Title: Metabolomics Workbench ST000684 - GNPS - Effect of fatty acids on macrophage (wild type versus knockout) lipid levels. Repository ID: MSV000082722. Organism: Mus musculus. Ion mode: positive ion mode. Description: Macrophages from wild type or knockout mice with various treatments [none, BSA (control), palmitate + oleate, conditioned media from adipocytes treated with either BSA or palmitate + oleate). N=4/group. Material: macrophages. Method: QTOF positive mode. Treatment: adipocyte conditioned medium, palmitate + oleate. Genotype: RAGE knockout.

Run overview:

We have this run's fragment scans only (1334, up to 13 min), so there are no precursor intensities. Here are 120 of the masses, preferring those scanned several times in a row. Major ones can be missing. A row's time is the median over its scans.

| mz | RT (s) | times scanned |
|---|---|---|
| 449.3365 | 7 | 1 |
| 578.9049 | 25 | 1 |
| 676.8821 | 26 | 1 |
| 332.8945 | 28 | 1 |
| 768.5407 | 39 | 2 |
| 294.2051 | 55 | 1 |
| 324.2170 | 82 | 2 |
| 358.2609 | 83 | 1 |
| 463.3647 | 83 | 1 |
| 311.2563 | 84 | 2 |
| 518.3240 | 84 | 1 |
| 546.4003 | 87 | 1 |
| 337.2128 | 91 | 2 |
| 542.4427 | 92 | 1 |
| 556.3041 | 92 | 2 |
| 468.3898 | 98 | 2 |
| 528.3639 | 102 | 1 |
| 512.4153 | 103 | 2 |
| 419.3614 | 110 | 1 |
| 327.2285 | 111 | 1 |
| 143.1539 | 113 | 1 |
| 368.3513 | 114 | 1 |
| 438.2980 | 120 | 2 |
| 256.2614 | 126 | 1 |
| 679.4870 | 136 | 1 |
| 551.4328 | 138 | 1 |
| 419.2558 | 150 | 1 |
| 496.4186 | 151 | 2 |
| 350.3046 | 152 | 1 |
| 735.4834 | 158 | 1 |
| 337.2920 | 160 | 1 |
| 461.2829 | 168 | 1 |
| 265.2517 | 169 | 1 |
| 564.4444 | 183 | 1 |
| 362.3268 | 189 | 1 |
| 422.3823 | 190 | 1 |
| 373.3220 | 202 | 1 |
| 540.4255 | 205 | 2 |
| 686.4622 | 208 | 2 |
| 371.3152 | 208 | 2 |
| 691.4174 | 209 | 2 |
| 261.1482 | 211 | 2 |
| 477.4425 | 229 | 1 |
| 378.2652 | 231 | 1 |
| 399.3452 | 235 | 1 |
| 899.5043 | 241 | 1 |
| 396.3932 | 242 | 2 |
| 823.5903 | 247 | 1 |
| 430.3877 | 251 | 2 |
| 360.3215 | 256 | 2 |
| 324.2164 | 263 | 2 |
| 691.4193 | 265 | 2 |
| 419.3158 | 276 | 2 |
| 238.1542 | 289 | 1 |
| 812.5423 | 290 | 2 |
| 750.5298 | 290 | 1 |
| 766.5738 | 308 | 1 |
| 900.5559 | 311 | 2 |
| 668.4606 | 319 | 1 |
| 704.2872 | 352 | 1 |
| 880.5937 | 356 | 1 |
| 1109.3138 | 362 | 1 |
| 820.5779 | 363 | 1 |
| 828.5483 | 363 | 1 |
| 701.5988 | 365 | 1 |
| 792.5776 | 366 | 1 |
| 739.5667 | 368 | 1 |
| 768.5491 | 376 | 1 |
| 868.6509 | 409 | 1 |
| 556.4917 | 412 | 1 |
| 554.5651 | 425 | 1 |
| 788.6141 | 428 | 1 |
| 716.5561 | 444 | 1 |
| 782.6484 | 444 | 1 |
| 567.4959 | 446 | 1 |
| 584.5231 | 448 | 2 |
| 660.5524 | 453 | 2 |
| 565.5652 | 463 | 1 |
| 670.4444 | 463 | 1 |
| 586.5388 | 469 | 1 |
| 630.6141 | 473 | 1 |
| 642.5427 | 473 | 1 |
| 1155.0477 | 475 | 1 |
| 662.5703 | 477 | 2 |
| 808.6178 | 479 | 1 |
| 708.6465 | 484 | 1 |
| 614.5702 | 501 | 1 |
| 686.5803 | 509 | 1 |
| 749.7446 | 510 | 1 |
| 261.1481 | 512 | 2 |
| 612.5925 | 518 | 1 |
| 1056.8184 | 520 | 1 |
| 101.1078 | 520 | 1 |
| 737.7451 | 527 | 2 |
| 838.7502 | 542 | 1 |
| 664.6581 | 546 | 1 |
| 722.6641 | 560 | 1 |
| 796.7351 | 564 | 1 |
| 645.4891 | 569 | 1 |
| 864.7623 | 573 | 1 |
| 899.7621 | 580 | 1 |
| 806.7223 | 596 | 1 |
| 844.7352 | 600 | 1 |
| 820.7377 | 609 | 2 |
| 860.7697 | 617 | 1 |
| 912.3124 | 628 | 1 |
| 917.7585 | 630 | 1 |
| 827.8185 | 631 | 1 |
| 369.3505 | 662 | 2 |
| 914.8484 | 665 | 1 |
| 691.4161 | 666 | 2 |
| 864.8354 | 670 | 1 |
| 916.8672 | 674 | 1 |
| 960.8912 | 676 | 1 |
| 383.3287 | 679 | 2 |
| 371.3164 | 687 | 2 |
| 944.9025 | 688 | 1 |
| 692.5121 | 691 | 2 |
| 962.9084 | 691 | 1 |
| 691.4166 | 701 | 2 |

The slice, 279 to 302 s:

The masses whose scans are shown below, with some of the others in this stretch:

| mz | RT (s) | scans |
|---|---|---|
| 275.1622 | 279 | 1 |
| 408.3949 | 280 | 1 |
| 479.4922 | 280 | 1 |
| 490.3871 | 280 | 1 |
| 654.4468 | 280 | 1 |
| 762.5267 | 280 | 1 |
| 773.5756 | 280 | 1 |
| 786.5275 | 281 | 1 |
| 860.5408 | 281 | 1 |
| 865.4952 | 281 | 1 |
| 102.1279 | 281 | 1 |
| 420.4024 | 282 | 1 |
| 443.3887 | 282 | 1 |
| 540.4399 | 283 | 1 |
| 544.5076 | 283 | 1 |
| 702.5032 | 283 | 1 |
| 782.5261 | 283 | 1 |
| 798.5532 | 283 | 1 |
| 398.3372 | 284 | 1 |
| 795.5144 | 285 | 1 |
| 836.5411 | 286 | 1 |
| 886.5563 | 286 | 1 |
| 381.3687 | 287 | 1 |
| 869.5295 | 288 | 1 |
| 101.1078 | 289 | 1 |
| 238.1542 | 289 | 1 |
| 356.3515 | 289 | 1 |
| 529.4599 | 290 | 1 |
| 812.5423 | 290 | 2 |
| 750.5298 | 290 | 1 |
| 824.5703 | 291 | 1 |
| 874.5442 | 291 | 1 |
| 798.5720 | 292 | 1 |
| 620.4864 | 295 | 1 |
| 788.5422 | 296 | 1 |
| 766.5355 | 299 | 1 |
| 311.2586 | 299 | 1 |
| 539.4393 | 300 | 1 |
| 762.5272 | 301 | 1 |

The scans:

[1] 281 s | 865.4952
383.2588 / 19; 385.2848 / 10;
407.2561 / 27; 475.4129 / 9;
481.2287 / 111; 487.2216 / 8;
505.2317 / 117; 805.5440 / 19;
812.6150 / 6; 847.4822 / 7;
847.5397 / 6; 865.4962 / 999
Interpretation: Tentative composition C48H75NaO10P+.
Peak assignments: 383.2588: C25H35O3+; 481.2287: C23H39NaO7P+; 847.4822: C48H73NaO9P+; 865.4962: C48H75NaO10P+ (precursor)

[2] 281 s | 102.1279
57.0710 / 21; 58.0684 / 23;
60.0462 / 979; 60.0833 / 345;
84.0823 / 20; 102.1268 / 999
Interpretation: Tentative composition C6H16N+.

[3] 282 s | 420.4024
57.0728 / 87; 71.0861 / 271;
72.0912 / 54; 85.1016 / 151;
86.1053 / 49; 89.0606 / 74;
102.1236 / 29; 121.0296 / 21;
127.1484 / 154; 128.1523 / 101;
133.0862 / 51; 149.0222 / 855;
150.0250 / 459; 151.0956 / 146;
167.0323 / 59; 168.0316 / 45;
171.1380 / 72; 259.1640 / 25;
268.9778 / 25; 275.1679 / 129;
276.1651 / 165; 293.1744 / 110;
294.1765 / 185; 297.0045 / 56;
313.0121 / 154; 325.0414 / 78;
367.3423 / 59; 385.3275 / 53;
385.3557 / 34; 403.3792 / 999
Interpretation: Ion C24H54NO4+, likely [M+NH4]+ of C24H50O4; structure open.

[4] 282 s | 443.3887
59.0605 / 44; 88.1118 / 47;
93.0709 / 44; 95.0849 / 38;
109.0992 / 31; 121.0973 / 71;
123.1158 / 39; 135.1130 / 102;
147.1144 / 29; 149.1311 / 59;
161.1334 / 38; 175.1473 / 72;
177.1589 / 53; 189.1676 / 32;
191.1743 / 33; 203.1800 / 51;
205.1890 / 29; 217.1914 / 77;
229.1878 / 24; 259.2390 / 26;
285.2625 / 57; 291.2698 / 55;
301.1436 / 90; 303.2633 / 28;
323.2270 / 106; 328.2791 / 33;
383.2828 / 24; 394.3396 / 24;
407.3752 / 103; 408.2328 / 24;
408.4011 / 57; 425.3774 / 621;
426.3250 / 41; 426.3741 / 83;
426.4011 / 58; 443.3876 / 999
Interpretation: Ion formula C30H51O2+; adduct and structure open. (p = 0.96).
Peak assignments: 95.0849: C7H11+; 123.1158: C9H15+; 149.1311: C11H17+; 175.1473: C13H19+; 203.1800: C15H23+; 425.3774: C30H49O+; 443.3876: C30H51O2+ (precursor)

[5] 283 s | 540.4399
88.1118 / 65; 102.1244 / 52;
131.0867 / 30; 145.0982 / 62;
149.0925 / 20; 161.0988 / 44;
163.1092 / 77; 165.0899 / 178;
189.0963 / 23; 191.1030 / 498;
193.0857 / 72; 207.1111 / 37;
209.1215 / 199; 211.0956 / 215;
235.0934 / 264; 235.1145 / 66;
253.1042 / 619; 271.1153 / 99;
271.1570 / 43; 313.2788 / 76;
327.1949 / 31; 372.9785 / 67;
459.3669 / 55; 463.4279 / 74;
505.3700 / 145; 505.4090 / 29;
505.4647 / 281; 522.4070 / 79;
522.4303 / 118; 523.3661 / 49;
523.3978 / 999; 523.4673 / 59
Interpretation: Neutral losses: H2O to 522.4303. Small ions: 88.1118 C5H14N+.

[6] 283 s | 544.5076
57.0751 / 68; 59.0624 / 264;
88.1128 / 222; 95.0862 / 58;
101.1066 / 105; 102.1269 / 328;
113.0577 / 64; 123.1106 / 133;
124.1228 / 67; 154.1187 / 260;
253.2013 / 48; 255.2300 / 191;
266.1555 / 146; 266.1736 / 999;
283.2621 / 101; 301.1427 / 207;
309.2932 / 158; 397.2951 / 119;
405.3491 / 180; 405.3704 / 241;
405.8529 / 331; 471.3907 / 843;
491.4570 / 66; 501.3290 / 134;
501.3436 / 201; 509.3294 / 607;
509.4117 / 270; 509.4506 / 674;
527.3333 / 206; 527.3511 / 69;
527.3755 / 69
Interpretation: Small ions: 102.1269 C6H16N+, 101.1066 C5H13N2+, 95.0862 C7H11+, 88.1128 C5H14N+.

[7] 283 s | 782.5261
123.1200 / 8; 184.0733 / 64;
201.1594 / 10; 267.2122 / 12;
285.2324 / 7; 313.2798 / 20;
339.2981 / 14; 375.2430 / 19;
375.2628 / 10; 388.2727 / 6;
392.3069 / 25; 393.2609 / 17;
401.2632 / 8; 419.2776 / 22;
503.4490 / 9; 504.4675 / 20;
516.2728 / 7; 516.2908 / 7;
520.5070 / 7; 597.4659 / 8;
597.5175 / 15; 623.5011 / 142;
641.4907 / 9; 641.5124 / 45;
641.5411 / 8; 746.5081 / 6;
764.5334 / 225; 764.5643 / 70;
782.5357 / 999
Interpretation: Tentative composition C43H77NO9P+. This scan alone may not settle the call.

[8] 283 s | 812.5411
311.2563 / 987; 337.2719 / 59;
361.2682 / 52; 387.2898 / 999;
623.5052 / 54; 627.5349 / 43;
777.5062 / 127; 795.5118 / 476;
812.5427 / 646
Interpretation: Tentative composition C44H79NO10P+.
Peak assignments: 311.2563: C19H35O3+; 337.2719: C21H37O3+; 387.2898: C25H39O3+; 627.5349: C41H71O4+; 777.5062: C44H74O9P+; 795.5118: C44H76O10P+; 812.5427: C44H79NO10P+ (precursor)

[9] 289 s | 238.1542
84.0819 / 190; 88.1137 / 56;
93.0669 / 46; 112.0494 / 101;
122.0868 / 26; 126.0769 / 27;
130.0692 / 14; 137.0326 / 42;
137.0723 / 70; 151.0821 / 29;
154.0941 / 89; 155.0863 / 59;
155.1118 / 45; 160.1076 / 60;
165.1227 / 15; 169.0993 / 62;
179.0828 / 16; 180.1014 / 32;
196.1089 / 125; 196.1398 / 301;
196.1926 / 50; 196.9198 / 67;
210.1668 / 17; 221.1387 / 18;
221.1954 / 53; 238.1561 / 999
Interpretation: Neutral losses: C6H6 to 160.1076. Small ions: 112.0494 C4H6N3O+.

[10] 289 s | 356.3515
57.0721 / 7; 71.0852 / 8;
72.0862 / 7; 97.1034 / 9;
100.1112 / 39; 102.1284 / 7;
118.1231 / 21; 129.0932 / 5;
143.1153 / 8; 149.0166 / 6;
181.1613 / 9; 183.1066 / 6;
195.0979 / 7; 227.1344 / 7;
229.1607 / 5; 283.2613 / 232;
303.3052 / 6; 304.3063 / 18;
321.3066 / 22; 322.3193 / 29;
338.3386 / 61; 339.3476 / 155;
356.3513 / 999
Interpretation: Ion formula C22H46NO2+; adduct and structure open. (p = 0.99).
Peak assignments: 100.1112: C6H14N+; 118.1231: C6H16NO+; 283.2613: C18H35O2+; 338.3386: C22H44NO+; 356.3513: C22H46NO2+ (precursor)
Structure candidates for C22H45NO2 [M+H]+, most likely first: 2-(diethylamino)ethyl hexadecanoate, CCCCCCCCCCCCCCCC(=O)OCCN(CC)CC, p=0.10; not listed, p=0.90

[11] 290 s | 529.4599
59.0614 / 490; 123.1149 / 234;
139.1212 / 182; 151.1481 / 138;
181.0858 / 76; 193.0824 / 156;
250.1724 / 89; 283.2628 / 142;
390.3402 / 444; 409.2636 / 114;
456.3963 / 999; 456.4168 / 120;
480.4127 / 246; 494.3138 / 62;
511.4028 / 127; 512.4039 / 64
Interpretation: Small ions: 151.1481 C11H19+, 59.0614 C2H7N2+.

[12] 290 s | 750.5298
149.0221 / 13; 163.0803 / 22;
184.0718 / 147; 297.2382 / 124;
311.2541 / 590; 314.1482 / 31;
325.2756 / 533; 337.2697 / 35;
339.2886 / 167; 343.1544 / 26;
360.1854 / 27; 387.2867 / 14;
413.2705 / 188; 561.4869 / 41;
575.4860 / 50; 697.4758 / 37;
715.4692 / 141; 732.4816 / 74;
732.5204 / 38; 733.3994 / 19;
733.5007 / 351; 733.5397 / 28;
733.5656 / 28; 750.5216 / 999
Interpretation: Tentative composition C39H77NO10P+. (p = 0.79).
Peak assignments: 184.0718: C5H15NO4P+; 325.2756: C23H35N+•; 339.2886: C21H39O3+; 343.1544: C20H23O5+; 561.4869: C36H65O4+; 575.4860: C33H67O7+; 697.4758: C39H70O8P+; 732.5204: C39H75NO9P+; 733.5007: C39H74O10P+; 750.5216: C39H77NO10P+ (precursor)

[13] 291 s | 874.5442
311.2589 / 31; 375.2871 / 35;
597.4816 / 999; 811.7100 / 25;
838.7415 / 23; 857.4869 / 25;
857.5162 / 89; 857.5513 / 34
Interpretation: Lipid: PI 36:5 (C45H77O13P, [M+NH4]+). Sum composition; the individual chains are not resolved.
Peak assignments: 857.5162: C45H78O13P+

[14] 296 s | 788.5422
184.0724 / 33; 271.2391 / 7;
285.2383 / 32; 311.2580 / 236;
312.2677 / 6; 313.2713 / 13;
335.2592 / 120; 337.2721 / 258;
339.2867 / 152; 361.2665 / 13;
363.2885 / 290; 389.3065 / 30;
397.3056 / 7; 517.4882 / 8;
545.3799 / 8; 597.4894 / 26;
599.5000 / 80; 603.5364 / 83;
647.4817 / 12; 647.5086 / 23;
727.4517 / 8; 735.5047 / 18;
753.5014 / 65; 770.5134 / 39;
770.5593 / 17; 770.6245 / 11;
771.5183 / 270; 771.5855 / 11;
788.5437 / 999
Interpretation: Ion formula C42H79NO10P+; adduct and structure open. (p = 0.92). Class: Glycerophospholipids.
Peak assignments: 184.0724: C5H15NO4P+; 311.2580: C19H35O3+; 313.2713: C19H37O3+; 337.2721: C21H37O3+; 339.2867: C21H39O3+; 363.2885: C23H39O3+; 597.4894: C39H65O4+; 599.5000: C39H67O4+; 603.5364: C39H71O4+; 753.5014: C42H74O9P+; 771.5183: C42H76O10P+; 788.5437: C42H79NO10P+ (precursor)

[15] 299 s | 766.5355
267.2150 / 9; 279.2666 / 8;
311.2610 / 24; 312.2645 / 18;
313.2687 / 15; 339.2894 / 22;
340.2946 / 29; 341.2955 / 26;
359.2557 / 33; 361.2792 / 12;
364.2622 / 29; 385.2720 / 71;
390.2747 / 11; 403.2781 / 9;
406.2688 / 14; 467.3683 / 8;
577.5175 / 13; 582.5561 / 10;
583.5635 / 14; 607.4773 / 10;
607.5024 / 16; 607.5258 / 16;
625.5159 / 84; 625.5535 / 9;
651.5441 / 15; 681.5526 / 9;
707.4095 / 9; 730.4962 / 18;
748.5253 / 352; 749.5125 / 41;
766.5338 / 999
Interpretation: Neutral losses: NH3 to 749.5125, H2O to 748.5253, C2H8NO4P to 625.5159.

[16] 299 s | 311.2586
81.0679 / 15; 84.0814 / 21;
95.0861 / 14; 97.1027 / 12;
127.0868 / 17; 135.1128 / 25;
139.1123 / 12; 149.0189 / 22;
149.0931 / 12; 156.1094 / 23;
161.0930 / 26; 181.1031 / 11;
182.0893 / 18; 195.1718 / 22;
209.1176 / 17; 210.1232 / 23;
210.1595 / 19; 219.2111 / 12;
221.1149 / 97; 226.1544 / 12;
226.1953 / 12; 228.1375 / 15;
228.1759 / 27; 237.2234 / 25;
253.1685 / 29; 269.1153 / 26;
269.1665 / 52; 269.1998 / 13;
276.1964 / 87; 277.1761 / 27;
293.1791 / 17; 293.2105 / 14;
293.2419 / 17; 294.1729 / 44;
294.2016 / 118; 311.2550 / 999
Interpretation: Small ions: 139.1123 C9H15O+, 95.0861 C7H11+, 84.0814 C5H10N+.

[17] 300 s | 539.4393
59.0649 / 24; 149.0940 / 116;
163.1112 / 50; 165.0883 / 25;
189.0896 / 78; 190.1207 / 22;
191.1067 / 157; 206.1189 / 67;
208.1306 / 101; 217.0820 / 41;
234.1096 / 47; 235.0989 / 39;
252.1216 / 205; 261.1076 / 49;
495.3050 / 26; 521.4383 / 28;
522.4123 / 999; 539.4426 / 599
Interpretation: Tentative composition C31H59N2O5+. (p = 0.56).
Peak assignments: 163.1112: C11H15O+; 189.0896: C12H13O2+; 191.1067: C12H15O2+; 217.0820: C8H13N2O5+; 252.1216: C13H18NO4+; 522.4123: C31H56NO5+; 539.4426: C31H59N2O5+ (precursor)

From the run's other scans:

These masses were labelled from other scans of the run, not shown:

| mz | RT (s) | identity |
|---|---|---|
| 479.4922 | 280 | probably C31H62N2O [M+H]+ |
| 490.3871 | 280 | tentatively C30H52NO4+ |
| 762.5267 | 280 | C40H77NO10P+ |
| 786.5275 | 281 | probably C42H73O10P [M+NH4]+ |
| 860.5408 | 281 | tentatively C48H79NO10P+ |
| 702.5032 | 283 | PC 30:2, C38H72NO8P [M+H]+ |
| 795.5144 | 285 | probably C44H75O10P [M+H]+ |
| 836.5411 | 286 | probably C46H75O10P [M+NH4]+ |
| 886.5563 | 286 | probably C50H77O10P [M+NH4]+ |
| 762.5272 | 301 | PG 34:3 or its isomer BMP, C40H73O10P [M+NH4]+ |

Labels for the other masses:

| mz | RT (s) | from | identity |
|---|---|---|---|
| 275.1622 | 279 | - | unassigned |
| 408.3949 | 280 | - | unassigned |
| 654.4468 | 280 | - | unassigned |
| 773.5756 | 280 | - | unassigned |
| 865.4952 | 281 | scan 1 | tentatively C48H75NaO10P+ |
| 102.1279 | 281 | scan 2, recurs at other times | tentatively C6H16N+ (perhaps background, or a peak's tail) |
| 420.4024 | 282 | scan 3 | probably C24H50O4 [M+NH4]+ |
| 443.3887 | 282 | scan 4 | C30H51O2+ |
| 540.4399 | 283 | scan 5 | unassigned |
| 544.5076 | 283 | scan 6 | unassigned |
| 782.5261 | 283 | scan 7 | tentatively C43H77NO9P+ |
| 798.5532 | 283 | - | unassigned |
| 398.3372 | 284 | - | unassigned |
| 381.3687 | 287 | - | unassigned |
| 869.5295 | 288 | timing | probably [M+H]+ of the molecule that gives 886.5563 (C50H77O10P) |
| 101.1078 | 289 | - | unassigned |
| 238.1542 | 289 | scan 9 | unassigned |
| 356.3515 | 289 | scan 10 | C22H46NO2+ |
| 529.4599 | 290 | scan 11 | unassigned |
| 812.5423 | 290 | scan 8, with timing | probably [M+NH4]+ of the molecule that gives 795.5144 (C44H75O10P) |
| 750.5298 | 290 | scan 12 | tentatively C39H77NO10P+ |
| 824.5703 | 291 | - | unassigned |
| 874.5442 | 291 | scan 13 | PI 36:5, C45H77O13P [M+NH4]+ |
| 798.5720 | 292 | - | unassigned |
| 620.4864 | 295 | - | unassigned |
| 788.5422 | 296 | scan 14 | C42H79NO10P+ |
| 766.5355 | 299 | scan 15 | unassigned |
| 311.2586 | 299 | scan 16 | unassigned |
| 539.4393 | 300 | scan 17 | tentatively C31H59N2O5+ |

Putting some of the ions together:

- At 285 s, 2 masses probably come from one molecule, C44H75O10P: 795.5144 [M+H]+ and 812.5423 [M+NH4]+.
- At 286 s, 2 masses probably come from one molecule, C50H77O10P: 886.5563 [M+NH4]+ and 869.5295 [M+H]+.